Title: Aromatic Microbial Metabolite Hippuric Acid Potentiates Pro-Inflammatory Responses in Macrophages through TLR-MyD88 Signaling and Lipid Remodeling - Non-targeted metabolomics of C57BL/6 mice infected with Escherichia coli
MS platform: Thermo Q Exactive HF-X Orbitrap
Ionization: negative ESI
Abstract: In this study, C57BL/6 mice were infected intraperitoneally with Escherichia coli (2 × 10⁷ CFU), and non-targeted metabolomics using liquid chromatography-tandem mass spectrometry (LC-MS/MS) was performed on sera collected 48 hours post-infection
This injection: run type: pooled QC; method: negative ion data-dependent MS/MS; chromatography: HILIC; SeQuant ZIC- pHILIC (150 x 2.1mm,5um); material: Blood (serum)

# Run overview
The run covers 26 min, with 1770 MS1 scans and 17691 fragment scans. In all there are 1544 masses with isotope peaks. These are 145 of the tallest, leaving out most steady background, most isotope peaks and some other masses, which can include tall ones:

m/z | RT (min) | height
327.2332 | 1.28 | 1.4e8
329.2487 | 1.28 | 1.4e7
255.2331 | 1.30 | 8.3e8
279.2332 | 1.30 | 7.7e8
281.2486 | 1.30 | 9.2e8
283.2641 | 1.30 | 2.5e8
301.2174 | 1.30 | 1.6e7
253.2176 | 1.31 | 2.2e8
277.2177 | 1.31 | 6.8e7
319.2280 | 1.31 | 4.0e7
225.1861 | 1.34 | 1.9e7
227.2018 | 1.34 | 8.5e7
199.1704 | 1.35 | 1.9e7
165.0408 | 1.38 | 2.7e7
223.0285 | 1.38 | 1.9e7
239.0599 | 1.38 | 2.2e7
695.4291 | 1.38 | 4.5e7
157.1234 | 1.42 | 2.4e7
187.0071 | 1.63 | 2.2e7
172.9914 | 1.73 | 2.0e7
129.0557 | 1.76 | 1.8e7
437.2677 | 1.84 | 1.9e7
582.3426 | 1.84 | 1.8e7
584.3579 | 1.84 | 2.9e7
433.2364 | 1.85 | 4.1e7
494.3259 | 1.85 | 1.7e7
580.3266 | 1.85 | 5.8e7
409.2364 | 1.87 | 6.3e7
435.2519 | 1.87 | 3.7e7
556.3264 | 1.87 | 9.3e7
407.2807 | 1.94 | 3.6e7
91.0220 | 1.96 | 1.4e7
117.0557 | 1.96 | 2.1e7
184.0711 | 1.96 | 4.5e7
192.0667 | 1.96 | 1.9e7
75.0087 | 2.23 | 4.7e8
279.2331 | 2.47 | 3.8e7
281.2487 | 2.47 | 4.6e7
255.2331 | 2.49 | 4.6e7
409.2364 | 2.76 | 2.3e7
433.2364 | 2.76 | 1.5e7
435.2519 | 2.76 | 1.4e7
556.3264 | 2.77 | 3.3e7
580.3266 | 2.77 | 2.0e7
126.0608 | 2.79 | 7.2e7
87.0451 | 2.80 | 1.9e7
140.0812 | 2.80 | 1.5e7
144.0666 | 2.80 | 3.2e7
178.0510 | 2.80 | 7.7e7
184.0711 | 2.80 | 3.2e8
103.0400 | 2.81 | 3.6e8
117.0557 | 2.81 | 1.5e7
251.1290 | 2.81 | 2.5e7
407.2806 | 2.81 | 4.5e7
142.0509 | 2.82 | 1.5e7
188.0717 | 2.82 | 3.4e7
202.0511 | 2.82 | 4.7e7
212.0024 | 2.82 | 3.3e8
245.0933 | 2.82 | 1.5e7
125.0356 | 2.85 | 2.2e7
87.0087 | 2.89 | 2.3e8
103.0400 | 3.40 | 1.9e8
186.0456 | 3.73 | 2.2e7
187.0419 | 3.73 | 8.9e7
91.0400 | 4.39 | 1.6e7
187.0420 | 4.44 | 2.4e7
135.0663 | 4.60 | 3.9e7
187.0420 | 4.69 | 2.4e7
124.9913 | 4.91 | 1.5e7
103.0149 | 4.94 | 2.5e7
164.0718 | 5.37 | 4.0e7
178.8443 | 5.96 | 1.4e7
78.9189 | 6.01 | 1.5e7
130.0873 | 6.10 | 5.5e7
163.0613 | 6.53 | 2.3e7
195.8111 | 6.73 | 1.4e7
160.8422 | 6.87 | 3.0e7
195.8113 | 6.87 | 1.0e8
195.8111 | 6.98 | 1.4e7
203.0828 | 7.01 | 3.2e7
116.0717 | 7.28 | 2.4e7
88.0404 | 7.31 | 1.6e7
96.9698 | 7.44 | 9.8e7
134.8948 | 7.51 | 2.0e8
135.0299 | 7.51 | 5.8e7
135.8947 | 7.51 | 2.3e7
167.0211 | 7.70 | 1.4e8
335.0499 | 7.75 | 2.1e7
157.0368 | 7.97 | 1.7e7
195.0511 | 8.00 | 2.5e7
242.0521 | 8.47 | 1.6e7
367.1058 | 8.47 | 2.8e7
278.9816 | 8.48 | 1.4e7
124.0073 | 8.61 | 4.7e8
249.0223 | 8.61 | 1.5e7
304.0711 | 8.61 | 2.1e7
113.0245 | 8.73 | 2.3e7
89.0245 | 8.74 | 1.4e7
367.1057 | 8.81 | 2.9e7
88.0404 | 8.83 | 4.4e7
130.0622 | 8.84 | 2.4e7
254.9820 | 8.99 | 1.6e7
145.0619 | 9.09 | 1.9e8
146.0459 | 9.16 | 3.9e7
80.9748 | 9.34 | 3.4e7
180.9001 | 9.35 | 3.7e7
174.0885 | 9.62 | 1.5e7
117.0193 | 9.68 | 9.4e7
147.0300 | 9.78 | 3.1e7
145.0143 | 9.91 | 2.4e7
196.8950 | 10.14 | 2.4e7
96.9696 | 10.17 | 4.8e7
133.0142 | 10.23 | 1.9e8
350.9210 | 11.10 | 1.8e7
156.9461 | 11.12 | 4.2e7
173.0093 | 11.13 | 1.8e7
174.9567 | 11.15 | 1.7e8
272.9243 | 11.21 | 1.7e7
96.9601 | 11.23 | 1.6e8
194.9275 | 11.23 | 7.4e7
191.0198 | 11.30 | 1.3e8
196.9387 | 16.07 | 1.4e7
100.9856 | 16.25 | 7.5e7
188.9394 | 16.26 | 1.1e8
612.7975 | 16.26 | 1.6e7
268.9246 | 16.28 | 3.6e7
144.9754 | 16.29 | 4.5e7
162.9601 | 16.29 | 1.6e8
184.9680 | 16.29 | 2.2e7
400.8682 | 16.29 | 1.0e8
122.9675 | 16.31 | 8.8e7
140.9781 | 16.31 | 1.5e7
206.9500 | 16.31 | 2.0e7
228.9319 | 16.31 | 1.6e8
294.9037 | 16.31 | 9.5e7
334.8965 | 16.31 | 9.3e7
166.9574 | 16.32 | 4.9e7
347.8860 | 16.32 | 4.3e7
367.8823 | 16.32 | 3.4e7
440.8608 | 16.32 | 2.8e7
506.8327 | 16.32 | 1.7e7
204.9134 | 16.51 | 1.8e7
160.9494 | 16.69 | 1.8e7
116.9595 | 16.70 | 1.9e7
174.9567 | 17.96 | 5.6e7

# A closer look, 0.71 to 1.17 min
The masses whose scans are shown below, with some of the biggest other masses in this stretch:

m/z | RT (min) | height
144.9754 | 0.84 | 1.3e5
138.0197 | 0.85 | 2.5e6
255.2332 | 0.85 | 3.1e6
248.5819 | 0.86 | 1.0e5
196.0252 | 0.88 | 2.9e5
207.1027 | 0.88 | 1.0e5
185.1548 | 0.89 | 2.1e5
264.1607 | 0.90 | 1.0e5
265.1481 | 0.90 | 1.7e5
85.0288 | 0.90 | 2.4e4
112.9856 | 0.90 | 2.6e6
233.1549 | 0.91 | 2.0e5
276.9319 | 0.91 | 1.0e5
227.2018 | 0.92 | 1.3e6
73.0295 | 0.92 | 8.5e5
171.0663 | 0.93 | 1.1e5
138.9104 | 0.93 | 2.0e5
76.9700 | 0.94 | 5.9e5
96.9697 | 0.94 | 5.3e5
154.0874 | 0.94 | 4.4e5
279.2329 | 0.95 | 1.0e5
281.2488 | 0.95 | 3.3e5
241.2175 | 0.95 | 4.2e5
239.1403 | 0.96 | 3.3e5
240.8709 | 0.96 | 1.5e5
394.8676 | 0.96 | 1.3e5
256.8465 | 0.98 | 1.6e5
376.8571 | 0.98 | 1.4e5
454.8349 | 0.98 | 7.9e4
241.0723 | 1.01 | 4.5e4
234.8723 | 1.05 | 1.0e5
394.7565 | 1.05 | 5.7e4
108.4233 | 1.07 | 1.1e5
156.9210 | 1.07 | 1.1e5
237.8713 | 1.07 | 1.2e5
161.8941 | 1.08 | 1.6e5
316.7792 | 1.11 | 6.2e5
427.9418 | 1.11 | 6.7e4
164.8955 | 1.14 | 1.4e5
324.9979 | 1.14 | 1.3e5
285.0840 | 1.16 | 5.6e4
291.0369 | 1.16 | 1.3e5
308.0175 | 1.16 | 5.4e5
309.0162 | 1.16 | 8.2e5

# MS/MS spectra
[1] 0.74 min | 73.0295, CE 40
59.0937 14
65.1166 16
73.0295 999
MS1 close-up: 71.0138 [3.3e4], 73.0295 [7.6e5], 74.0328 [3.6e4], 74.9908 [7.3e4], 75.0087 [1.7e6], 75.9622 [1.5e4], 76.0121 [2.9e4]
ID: Ion formula C3H5O2-; adduct and structure open. May be an in-source fragment.

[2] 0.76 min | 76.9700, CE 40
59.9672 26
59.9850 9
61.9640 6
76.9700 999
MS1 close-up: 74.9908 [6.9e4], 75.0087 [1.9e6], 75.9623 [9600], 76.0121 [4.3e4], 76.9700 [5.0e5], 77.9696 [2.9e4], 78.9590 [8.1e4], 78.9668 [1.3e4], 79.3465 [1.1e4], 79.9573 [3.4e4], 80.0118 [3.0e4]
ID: Likely inorganic or metal-containing ion. A better scan would help confirm this. Confidence 0.78.

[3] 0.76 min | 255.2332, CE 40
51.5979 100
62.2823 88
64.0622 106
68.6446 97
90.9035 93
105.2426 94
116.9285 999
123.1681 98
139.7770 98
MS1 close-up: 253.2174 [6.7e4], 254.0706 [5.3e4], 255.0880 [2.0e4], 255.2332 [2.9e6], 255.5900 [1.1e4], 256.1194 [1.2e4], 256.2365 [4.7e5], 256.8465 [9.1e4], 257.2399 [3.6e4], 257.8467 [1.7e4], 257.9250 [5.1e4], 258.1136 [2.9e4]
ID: Tentative composition C16H31O2-. Some main peaks are unassigned, so the spectrum may be mixed.

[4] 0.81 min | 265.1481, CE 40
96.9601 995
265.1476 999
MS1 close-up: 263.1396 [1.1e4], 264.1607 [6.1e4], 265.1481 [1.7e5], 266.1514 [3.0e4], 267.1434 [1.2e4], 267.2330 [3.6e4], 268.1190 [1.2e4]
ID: Ion C12H25O4S-, likely [M-H]- of C12H26O4S; structure open. Confidence 0.97. Class: Organic sulfuric acids and derivatives.
Peak assignments:
  m/z 265.1476 C12H25O4S- precursor
  m/z 96.9601 HO4S-

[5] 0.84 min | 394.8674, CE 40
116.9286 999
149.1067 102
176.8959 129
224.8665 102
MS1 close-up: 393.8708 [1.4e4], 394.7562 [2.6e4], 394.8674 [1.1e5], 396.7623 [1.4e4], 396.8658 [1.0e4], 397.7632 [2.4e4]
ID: Likely inorganic or metal-containing ion. Confidence 0.65.

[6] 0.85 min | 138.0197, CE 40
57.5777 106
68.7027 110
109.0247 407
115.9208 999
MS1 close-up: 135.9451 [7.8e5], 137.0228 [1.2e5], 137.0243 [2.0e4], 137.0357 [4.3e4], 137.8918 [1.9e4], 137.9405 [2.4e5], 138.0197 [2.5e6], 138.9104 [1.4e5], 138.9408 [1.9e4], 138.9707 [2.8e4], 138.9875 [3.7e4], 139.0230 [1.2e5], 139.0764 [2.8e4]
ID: Ion C6H4NO3-, likely [M-H]- of C6H5NO3; structure open. Some main peaks are unassigned, so the spectrum may be mixed.

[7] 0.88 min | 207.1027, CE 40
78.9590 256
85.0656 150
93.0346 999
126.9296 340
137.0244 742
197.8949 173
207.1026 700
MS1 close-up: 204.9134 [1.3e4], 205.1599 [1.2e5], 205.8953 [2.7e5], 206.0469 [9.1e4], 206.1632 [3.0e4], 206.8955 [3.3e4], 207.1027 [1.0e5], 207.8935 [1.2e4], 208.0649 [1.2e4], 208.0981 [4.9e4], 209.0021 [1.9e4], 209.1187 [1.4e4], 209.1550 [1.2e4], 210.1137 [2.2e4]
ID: Ion C12H15O3-, likely [M-H]- of C12H16O3; structure open. Confidence 0.99. Class: Benzene and substituted derivatives.
Structure candidates for C12H16O3 [M-H]-, most likely first:
  Isoamyl salicylate, CC(C)CCOC(=O)c1ccccc1O, p=0.32
  Amyl salicylate, CCCCCOC(=O)c1ccccc1O, p=0.21
  2-methylbutyl 2-hydroxybenzoate, CCC(C)COC(=O)c1ccccc1O, p=0.04
  other, p=0.43
Peak assignments:
  m/z 207.1026 C12H15O3- precursor
  m/z 137.0244 C7H5O3-
  m/z 93.0346 C6H5O-
  m/z 85.0656 C5H9O-

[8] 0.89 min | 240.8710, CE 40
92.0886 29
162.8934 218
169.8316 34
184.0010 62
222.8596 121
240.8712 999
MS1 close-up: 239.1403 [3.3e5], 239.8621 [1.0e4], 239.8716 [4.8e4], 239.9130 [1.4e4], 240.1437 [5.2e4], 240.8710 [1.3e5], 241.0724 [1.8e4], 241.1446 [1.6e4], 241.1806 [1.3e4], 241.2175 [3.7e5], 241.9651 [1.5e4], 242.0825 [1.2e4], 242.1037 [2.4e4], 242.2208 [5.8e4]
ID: Likely inorganic or metal-containing ion. Confidence 0.65. The spectrum may be mixed.

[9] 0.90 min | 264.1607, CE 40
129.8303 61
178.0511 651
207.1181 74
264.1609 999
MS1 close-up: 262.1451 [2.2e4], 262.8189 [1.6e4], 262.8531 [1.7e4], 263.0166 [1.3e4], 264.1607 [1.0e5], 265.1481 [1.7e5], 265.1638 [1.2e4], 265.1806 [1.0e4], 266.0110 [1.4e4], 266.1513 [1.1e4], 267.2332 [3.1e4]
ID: Tentative composition C15H22NO3-. Confidence 0.79.
Peak assignments:
  m/z 264.1609 C15H22NO3- precursor
  m/z 178.0511 C9H8NO3-

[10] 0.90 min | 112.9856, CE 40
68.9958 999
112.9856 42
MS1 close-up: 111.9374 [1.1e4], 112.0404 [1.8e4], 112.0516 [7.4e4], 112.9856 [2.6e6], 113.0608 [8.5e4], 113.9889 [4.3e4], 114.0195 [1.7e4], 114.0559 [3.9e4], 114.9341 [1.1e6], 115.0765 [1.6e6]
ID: Tentatively Trifluoroacetic acid, O=C(O)C(F)(F)F (C2HF3O2, [M-H]-). Confidence 0.61. Class: Carboxylic acids and derivatives. A better scan would help confirm this.
Structure candidates for C2HF3O2 [M-H]-, most likely first:
  Trifluoroacetic acid, O=C(O)C(F)(F)F, p=0.61
  2,2-difluoro-2-hydroxyacetyl fluoride, O=C(F)C(O)(F)F, p=0.06
  3,3,4-trifluorodioxetane, FC1OOC1(F)F, p=0.04
  other, p=0.29
Peak assignments:
  m/z 112.9856 C2F3O2- precursor
  m/z 68.9958 CF3-

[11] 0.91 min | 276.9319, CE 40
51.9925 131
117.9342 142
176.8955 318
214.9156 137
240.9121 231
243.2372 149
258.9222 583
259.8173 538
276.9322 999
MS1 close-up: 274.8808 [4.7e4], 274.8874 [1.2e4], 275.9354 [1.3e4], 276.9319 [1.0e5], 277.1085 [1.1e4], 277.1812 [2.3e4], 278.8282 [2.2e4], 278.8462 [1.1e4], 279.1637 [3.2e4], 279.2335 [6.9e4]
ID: Likely inorganic or metal-containing ion. Confidence 0.80.

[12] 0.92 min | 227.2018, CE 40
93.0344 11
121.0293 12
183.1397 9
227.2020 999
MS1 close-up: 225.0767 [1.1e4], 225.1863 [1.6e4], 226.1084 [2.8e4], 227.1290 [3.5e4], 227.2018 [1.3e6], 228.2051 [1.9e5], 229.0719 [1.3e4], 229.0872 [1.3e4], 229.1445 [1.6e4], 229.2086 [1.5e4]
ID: Ion formula C14H27O2-; adduct and structure open.

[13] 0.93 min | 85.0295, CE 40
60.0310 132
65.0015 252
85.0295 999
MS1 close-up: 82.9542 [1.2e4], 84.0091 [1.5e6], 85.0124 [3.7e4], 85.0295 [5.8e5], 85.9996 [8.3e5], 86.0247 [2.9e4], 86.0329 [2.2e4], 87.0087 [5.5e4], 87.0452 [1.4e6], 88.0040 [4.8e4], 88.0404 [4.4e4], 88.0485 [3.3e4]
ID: Ion formula C4H5O2-; adduct and structure open. A better scan would help confirm this.

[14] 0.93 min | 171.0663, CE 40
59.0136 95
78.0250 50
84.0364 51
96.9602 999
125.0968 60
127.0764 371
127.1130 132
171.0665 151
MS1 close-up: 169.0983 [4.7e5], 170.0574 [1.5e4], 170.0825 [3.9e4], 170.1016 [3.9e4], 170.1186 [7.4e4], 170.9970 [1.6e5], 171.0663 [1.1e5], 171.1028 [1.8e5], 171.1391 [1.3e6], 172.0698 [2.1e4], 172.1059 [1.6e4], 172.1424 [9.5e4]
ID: Ion formula C8H11O4-; adduct and structure open. The spectrum may be mixed.

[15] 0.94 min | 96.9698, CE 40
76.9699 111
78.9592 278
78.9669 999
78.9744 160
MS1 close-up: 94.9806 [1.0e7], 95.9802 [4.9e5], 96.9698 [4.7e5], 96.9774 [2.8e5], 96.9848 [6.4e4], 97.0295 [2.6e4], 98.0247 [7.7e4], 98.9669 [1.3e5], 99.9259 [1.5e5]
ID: Likely inorganic or metal-containing ion. Confidence 0.80.

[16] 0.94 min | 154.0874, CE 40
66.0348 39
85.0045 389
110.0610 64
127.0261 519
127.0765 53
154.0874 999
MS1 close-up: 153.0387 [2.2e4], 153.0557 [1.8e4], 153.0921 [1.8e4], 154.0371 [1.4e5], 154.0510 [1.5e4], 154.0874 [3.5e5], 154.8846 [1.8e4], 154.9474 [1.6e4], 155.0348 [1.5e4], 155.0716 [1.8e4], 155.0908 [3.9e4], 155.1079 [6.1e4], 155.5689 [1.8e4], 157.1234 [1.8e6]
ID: Precursor loses HCN to 127.0765. No formula scored well. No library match.

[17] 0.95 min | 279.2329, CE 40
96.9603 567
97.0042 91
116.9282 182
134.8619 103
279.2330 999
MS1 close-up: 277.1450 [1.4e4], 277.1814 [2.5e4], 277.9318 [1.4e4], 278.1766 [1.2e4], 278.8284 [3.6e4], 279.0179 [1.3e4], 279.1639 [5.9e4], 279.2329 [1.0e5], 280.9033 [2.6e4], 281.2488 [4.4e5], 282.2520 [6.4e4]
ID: Tentative composition C18H31O2-. The spectrum may be mixed.

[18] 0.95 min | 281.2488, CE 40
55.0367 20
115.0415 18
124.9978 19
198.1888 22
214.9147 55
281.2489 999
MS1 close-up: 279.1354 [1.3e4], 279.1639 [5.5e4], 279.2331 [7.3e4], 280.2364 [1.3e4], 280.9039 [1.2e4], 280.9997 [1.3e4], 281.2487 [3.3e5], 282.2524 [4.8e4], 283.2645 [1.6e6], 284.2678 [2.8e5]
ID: Tentative composition C18H33O2-.

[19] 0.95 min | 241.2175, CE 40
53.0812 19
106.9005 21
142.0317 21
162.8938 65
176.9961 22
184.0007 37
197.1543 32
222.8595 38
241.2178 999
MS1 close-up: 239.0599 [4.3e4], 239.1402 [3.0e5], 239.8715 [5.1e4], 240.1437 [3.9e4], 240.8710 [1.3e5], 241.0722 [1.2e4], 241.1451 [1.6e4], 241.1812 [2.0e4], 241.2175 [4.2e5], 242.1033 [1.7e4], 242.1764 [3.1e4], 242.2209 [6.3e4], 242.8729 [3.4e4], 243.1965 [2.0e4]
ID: Ion C15H29O2-, likely [M-H]- of C15H30O2; structure open.

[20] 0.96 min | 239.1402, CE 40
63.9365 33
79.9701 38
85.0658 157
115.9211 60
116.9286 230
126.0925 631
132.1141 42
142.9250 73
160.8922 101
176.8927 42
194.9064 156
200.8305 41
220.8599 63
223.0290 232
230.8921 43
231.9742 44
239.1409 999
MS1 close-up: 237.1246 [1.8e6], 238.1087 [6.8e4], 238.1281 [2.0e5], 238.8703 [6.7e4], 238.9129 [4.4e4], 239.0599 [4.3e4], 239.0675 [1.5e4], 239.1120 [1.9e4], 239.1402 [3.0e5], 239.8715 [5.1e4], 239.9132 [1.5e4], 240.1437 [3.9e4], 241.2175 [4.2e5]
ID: No formula scored well. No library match.

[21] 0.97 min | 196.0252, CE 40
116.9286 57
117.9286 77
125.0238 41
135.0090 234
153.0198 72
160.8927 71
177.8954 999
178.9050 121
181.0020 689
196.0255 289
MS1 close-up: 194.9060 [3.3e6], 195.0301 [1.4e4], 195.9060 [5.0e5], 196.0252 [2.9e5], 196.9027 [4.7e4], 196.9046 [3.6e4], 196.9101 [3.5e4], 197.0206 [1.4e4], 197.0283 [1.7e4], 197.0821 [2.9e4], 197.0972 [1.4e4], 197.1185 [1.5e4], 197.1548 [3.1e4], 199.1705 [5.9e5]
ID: Ion C8H6NO5-, likely [M-H]- of C8H7NO5; structure open. The spectrum may be mixed.

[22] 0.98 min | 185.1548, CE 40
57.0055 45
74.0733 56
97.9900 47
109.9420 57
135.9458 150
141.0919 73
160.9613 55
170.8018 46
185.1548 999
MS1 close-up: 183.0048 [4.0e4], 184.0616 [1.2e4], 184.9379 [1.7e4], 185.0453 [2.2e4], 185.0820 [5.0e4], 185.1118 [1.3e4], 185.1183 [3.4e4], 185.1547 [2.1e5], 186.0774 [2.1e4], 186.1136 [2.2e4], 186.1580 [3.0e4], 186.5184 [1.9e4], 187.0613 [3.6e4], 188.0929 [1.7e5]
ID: Ion C11H21O2-, likely [M-H]- of C11H22O2; structure open.

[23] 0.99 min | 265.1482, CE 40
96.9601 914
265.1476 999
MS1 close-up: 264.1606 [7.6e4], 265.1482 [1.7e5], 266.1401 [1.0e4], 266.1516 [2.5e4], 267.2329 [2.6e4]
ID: Ion C12H25O4S-, likely [M-H]- of C12H26O4S; structure open. Confidence 0.78. Class: Organic sulfuric acids and derivatives. A better scan would help confirm this.
Peak assignments:
  m/z 265.1476 C12H25O4S- precursor
  m/z 96.9601 HO4S-

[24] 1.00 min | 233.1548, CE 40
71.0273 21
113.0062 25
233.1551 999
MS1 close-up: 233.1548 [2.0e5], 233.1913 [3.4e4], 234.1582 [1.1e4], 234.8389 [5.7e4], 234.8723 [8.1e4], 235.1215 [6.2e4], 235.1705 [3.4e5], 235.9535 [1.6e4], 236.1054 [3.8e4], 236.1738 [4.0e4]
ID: Tentative composition C15H21O2-. A better scan would help confirm this.

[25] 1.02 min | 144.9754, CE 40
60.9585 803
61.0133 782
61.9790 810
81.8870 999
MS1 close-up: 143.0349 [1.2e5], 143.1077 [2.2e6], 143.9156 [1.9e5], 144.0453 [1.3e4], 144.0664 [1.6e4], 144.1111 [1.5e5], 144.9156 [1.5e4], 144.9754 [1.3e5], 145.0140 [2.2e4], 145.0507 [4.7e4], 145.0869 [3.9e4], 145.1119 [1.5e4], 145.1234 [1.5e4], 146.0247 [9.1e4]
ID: Likely inorganic or metal-containing ion. Confidence 0.65. The spectrum may be mixed.

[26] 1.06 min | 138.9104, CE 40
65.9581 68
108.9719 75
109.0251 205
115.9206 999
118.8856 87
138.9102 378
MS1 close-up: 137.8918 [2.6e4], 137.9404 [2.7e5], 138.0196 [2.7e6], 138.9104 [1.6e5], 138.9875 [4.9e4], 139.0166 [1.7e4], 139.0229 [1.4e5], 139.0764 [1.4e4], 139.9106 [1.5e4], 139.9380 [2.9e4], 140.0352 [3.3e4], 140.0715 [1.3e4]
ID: Likely inorganic or metal-containing ion. Confidence 0.65. The spectrum may be mixed.

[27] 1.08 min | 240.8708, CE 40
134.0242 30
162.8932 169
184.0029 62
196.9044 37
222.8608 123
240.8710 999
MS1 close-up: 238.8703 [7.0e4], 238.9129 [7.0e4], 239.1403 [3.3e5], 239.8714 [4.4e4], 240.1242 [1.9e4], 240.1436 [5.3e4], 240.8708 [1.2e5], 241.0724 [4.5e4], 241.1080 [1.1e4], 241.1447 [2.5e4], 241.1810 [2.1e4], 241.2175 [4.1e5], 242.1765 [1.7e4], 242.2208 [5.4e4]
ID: Likely inorganic or metal-containing ion. Confidence 0.65. The spectrum may be mixed.

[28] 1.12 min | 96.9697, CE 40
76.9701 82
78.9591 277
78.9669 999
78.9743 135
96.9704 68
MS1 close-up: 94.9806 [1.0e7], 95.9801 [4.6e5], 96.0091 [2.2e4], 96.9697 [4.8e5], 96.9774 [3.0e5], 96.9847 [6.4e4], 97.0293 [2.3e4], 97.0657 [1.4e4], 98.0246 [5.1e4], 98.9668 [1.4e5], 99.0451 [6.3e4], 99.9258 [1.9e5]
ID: Likely inorganic or metal-containing ion. Confidence 0.80.

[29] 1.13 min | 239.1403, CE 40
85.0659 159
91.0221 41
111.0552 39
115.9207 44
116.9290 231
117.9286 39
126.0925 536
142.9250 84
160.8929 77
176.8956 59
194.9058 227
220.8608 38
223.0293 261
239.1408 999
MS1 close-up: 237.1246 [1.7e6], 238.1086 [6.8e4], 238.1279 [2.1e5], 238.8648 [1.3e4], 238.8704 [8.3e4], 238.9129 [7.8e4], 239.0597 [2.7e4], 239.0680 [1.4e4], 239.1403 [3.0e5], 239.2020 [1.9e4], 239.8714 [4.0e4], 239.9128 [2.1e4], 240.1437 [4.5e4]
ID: No formula scored well. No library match.

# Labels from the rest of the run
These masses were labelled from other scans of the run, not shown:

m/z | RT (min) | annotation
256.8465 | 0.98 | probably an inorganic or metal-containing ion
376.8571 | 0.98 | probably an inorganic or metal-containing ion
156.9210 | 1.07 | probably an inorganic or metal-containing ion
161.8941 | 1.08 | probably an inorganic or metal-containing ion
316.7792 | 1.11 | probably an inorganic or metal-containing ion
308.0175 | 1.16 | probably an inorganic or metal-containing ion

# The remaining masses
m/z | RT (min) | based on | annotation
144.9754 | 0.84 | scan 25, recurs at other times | probably an inorganic or metal-containing ion (perhaps background, or a peak's tail)
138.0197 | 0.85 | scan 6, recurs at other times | probably C6H5NO3 [M-H]- (the spectrum may be mixed) (perhaps background, or a peak's tail)
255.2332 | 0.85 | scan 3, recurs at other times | tentatively C16H31O2- (the spectrum may be mixed) (perhaps background, or a peak's tail)
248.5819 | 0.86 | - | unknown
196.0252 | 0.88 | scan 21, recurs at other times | probably C8H7NO5 [M-H]- (the spectrum may be mixed) (perhaps background, or a peak's tail)
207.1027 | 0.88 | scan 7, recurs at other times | probably C12H16O3 [M-H]- (perhaps background, or a peak's tail)
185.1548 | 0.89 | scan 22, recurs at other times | probably C11H22O2 [M-H]- (perhaps background, or a peak's tail)
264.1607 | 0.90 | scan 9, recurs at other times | tentatively C15H22NO3- (perhaps background, or a peak's tail)
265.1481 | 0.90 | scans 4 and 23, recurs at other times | probably C12H26O4S [M-H]- (perhaps background, or a peak's tail)
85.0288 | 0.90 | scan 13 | probably C4H5O2-
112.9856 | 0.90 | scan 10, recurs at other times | tentatively Trifluoroacetic acid, C2HF3O2 [M-H]-, usually a lab contaminant (perhaps background, or a peak's tail)
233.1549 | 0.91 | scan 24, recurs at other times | tentatively C15H21O2- (perhaps background, or a peak's tail)
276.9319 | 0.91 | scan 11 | probably an inorganic or metal-containing ion
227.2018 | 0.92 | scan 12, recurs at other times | probably C14H27O2- (perhaps background, or a peak's tail)
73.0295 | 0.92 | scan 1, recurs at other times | probably C3H5O2- (perhaps background, or a peak's tail)
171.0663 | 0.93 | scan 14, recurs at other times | probably C8H11O4- (the spectrum may be mixed) (perhaps background, or a peak's tail)
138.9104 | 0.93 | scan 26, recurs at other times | probably an inorganic or metal-containing ion (perhaps background, or a peak's tail)
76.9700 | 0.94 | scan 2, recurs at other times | probably an inorganic or metal-containing ion (perhaps background, or a peak's tail)
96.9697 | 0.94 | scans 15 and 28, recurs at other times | probably an inorganic or metal-containing ion (perhaps background, or a peak's tail)
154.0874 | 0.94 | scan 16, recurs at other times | unknown (perhaps background, or a peak's tail)
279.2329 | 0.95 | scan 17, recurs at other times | tentatively C18H31O2- (the spectrum may be mixed) (perhaps background, or a peak's tail)
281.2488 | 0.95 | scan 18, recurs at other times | tentatively C18H33O2- (perhaps background, or a peak's tail)
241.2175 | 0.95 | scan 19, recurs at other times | probably C15H30O2 [M-H]- (perhaps background, or a peak's tail)
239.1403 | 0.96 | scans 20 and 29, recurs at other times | unknown (perhaps background, or a peak's tail)
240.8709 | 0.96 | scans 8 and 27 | probably an inorganic or metal-containing ion
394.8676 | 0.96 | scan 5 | probably an inorganic or metal-containing ion
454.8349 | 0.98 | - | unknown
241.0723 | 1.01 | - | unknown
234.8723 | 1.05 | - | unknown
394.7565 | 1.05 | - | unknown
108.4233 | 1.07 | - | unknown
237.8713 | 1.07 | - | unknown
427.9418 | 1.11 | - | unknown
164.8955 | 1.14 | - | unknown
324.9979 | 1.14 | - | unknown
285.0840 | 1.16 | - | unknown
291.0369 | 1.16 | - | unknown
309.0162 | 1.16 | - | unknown